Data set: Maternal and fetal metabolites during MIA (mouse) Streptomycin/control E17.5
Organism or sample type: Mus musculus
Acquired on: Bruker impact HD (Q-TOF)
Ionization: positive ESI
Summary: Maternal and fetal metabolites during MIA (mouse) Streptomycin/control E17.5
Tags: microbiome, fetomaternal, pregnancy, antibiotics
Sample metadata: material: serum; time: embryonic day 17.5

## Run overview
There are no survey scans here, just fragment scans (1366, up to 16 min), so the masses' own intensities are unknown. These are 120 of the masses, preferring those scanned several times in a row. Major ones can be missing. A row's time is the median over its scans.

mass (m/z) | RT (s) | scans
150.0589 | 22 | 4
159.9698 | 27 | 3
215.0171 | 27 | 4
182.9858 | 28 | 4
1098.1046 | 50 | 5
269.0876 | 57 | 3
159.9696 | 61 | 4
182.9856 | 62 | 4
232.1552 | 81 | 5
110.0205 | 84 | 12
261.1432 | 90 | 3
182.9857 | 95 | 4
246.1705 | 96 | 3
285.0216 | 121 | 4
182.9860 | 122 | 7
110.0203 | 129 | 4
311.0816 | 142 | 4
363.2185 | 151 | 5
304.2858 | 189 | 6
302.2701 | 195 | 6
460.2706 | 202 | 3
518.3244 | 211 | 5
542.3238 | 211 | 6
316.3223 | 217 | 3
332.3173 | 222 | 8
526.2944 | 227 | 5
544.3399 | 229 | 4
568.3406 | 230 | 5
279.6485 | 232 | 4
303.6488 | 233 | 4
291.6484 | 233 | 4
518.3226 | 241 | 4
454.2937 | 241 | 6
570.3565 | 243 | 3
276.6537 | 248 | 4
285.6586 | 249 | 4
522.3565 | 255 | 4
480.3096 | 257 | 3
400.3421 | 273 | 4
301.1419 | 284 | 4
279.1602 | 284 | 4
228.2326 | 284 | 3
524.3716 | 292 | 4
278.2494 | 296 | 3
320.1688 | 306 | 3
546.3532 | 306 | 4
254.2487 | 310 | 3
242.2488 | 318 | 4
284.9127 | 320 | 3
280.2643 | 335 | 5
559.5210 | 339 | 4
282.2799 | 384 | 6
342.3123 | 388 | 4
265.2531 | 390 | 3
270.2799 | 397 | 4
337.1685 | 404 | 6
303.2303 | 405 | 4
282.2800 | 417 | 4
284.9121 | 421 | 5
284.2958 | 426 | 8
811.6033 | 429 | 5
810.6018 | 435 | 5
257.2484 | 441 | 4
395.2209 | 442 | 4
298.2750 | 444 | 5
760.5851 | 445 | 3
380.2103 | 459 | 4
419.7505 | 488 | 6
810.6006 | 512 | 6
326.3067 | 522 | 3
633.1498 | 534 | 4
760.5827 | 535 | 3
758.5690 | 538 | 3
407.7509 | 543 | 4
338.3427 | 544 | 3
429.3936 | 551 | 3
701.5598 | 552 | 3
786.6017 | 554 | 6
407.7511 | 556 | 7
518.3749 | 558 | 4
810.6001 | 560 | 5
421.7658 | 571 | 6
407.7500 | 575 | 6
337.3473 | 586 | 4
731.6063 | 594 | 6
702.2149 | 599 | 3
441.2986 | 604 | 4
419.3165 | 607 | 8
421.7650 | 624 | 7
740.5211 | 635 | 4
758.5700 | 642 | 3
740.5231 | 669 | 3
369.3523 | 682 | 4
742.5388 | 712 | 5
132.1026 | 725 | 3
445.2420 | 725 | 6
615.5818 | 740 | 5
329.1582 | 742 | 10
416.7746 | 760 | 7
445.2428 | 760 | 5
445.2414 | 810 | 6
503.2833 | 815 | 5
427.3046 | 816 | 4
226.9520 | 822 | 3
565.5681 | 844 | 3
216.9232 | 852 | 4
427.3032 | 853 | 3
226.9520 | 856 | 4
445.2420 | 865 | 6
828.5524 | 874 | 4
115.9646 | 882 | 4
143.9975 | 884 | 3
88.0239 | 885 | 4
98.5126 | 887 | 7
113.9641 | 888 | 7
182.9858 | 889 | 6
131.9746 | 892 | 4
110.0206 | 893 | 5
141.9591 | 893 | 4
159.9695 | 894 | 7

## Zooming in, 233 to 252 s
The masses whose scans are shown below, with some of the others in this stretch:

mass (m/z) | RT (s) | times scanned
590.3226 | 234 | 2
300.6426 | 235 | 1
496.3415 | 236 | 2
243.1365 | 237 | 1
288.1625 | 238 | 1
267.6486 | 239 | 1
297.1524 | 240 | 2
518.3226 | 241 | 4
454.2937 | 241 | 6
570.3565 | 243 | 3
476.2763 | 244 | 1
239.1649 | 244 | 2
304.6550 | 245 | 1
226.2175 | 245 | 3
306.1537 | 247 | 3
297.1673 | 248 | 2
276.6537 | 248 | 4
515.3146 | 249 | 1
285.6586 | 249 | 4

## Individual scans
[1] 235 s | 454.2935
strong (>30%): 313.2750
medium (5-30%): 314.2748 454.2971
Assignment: Lipid: LPE 16:0 (C21H44NO7P, [M+H]+).
Fragment ions: 313.2750 C19H37O3+; 454.2971 C21H45NO7P+ precursor

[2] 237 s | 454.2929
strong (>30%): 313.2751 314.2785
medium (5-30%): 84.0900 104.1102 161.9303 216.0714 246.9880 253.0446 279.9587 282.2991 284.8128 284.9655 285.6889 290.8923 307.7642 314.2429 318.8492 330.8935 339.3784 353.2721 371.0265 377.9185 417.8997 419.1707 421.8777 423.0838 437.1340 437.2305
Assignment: lysophosphatidylethanolamine; LPE 16:0; C21H44NO7P; [M+H]+.
Fragment ions: 313.2751 C19H37O3+; 353.2721 C21H37O4+

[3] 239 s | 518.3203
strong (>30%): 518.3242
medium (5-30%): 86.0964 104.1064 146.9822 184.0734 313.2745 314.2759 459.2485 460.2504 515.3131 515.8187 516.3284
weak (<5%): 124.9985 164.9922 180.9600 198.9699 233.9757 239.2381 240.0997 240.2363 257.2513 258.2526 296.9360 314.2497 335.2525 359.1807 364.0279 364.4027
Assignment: Ion formula C24H50NNaO7P+; adduct and structure open. Estimated probability 0.99. Likely class: Glycerophospholipids.
Fragment ions: 86.0964 C5H12N+; 104.1064 C5H14NO+; 146.9822 C2H5NaO4P+; 164.9922 C2H7NaO5P+; 239.2381 C16H31O+; 313.2745 C19H37O3+; 314.2497 C21H32NO+; 459.2485 C21H41NaO7P+ (loss of C3H9N); 518.3242 C24H50NNaO7P+ precursor

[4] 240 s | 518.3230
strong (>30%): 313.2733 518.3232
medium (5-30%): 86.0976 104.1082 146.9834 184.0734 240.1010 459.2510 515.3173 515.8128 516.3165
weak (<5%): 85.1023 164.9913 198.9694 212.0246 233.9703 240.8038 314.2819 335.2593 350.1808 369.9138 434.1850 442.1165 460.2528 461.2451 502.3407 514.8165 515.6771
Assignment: Likely the lipid LPC 16:0 (C24H50NO7P, [M+Na]+). Estimated probability 0.82.
Fragment ions: 85.1023 C6H13+; 86.0976 C5H12N+; 104.1082 C5H14NO+; 313.2733 C19H37O3+; 335.2593 C21H35O3+; 459.2510 C21H41NaO7P+ (loss of C3H9N); 518.3232 C24H50NNaO7P+ precursor

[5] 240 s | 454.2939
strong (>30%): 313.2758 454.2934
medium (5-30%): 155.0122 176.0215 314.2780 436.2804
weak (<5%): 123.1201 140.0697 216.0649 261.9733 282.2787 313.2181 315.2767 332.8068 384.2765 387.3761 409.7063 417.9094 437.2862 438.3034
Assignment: [M+H]+ of LPE 16:0, C21H44NO7P (rule-based lipid annotation).
Fragment ions: 282.2787 C18H36NO+; 313.2758 C19H37O3+; 436.2804 C21H43NO6P+ (loss of H2O); 454.2934 C21H45NO7P+ precursor

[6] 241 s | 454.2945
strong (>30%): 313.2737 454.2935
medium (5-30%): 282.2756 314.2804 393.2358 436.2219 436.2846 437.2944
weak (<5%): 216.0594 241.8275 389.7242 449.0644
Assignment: [M+H]+ of LPE 16:0, C21H44NO7P (rule-based lipid annotation).
Fragment ions: 313.2737 C19H37O3+; 436.2846 C21H43NO6P+ (loss of H2O); 454.2935 C21H45NO7P+ precursor

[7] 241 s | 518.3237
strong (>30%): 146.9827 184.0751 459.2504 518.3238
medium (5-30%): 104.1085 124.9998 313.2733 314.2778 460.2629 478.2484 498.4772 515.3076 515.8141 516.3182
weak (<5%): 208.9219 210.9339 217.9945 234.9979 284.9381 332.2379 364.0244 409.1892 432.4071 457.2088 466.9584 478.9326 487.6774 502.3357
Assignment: Likely the lipid LPC 16:0 (C24H50NO7P, [M+Na]+). Estimated probability 0.78.
Fragment ions: 104.1085 C5H14NO+; 146.9827 C2H5NaO4P+; 234.9979 C5H9NaO7P+; 313.2733 C19H37O3+; 332.2379 C17H35NO3P+; 459.2504 C21H41NaO7P+ (loss of C3H9N)

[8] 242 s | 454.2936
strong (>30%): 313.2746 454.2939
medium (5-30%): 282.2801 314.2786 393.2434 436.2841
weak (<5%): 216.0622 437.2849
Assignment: Fragments are those of a lysophosphatidylethanolamine. Mass fits LPE 16:0, C21H44NO7P, as [M+H]+.
Fragment ions: 216.0622 C5H15NO6P+; 282.2801 C18H36NO+; 313.2746 C19H37O3+; 393.2434 C19H38O6P+ (loss of C2H7NO); 436.2841 C21H43NO6P+ (loss of H2O); 454.2939 C21H45NO7P+ precursor

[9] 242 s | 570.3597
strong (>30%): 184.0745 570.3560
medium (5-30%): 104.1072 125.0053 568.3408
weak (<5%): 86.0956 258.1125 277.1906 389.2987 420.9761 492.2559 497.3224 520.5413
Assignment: Tentatively the lipid LPC 22:5 (C30H52NO7P, [M+H]+). Estimated probability 0.58.
Fragment ions: 86.0956 C5H12N+; 104.1072 C5H14NO+; 184.0745 C5H15NO4P+; 570.3560 C30H53NO7P+ precursor

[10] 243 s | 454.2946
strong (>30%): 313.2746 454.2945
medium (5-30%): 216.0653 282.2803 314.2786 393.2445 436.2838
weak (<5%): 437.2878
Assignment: Fragments are those of a lysophosphatidylethanolamine. Mass fits LPE 16:0, C21H44NO7P, as [M+H]+. Branching and the place of the chain on the backbone are not determined.
Fragment ions: 282.2803 C18H36NO+; 313.2746 C19H37O3+; 436.2838 C21H43NO6P+ (loss of H2O); 454.2945 C21H45NO7P+ precursor

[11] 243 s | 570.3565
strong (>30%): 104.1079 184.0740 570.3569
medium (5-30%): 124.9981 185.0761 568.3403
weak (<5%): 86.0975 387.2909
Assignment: Level 3: LPC 22:5 | C30H52NO7P | [M+H]+. Double-bond position and branching are not determined.
Fragment ions: 104.1079 C5H14NO+; 184.0740 C5H15NO4P+; 570.3569 C30H53NO7P+ precursor

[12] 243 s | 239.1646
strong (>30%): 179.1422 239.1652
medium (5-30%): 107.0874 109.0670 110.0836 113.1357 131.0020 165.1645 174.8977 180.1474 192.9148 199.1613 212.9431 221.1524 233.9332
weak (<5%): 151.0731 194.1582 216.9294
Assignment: Tentative composition C14H23O3+.

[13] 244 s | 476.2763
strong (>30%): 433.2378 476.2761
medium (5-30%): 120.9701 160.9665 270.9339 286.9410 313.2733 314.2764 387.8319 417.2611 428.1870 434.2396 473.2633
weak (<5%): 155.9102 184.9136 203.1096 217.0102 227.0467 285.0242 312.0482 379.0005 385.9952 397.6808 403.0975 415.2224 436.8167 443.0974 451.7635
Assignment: Comes out with scan 1, and together they fit one molecule, C21H44NO7P, as [M+H]+ there and [M+Na]+ here. So this ion is probably C21H44NNaO7P+.

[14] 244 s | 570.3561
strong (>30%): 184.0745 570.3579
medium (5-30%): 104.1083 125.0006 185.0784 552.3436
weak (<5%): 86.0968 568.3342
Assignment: LPC 22:5, C30H52NO7P, [M+H]+; lysophosphatidylcholine by its class-specific fragments.
Fragment ions: 104.1083 C5H14NO+; 125.0006 C2H6O4P+; 184.0745 C5H15NO4P+; 552.3436 C30H51NO6P+ (loss of H2O); 570.3579 C30H53NO7P+ precursor

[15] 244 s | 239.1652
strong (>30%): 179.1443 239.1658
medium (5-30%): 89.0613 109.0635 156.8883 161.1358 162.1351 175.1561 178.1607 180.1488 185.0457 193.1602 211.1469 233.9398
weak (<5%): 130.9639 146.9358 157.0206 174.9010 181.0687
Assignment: Ion C14H23O3+, likely [M+H]+ of C14H22O3; structure open. This scan alone may not settle the call. Estimated probability 0.91.
Possible structures for C14H22O3 [M+H]+ (probability): 3,4-Dimethyl-5-pentyl-2-furanpropanoic acid, CCCCCc1oc(CCC(=O)O)c(C)c1C, p=22%; something else, p=78%
Fragment ions: 179.1443 C12H19O+ (loss of C2H4O2); 193.1602 C13H21O+ (loss of CH2O2); 239.1658 C14H23O3+ precursor

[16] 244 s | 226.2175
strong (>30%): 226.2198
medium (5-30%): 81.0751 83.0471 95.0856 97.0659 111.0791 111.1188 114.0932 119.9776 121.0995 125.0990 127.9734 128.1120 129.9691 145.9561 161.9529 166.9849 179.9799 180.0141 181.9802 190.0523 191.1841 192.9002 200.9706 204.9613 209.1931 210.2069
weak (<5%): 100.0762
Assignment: Not annotated.

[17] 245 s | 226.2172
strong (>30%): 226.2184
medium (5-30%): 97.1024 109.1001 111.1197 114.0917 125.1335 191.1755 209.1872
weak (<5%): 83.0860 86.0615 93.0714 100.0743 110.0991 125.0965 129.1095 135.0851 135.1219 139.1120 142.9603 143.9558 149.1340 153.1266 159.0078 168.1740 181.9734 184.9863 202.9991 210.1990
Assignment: Tentative composition C14H28NO+.

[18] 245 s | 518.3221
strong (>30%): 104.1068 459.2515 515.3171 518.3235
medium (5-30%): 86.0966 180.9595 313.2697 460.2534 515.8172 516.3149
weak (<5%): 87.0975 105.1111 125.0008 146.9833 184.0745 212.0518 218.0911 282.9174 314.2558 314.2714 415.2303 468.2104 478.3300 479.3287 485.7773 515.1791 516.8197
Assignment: Likely the lipid LPC 16:0 (C24H50NO7P, [M+Na]+).

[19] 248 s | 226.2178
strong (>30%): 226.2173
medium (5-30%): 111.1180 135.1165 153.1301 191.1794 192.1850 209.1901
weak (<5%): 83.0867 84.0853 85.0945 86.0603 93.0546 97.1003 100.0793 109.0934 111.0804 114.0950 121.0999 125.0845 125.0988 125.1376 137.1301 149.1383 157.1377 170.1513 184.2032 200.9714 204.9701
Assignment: Tentatively the lipid FA 14:1 amide (C14H27NO, [M+H]+).

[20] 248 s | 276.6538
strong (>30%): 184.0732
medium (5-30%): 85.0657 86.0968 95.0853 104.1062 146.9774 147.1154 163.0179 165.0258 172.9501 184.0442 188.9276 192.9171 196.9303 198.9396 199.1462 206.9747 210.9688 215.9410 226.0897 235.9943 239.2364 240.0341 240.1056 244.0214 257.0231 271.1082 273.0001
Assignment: Unknown.

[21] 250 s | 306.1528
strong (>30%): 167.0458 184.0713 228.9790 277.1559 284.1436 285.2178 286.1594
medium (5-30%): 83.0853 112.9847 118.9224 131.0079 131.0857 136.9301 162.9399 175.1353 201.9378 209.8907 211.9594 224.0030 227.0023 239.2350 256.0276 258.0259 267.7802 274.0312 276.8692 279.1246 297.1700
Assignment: Unknown.

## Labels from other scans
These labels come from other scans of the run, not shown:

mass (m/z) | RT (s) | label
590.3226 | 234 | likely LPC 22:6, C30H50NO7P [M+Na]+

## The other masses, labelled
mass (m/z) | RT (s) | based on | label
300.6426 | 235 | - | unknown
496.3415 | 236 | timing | probably [M+H]+ of the molecule that gives 518.3226 (likely LPC 16:0)
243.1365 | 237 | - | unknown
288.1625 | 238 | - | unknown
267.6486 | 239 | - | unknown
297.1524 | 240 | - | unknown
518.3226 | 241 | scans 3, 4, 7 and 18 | likely LPC 16:0, C24H50NO7P [M+Na]+
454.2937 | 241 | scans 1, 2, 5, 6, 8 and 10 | LPE 16:0, C21H44NO7P [M+H]+
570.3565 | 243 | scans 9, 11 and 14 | LPC 22:5, C30H52NO7P [M+H]+
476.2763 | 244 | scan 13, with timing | probably [M+Na]+ of the molecule that gives 454.2937 (LPE 16:0)
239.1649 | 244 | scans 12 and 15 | probably C14H22O3 [M+H]+
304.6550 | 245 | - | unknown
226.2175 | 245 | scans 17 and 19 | tentatively FA 14:1 amide, C14H27NO [M+H]+
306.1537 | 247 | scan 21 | unknown
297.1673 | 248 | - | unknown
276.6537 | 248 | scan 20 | unknown
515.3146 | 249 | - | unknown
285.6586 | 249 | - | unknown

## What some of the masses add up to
- At 241 s, 2 masses probably come from one molecule, likely LPC 16:0 (C24H50NO7P): 518.3226 [M+Na]+ and 496.3415 [M+H]+.
- At 241 s, 2 masses probably come from one molecule, LPE 16:0 (C21H44NO7P): 454.2937 [M+H]+ and 476.2763 [M+Na]+.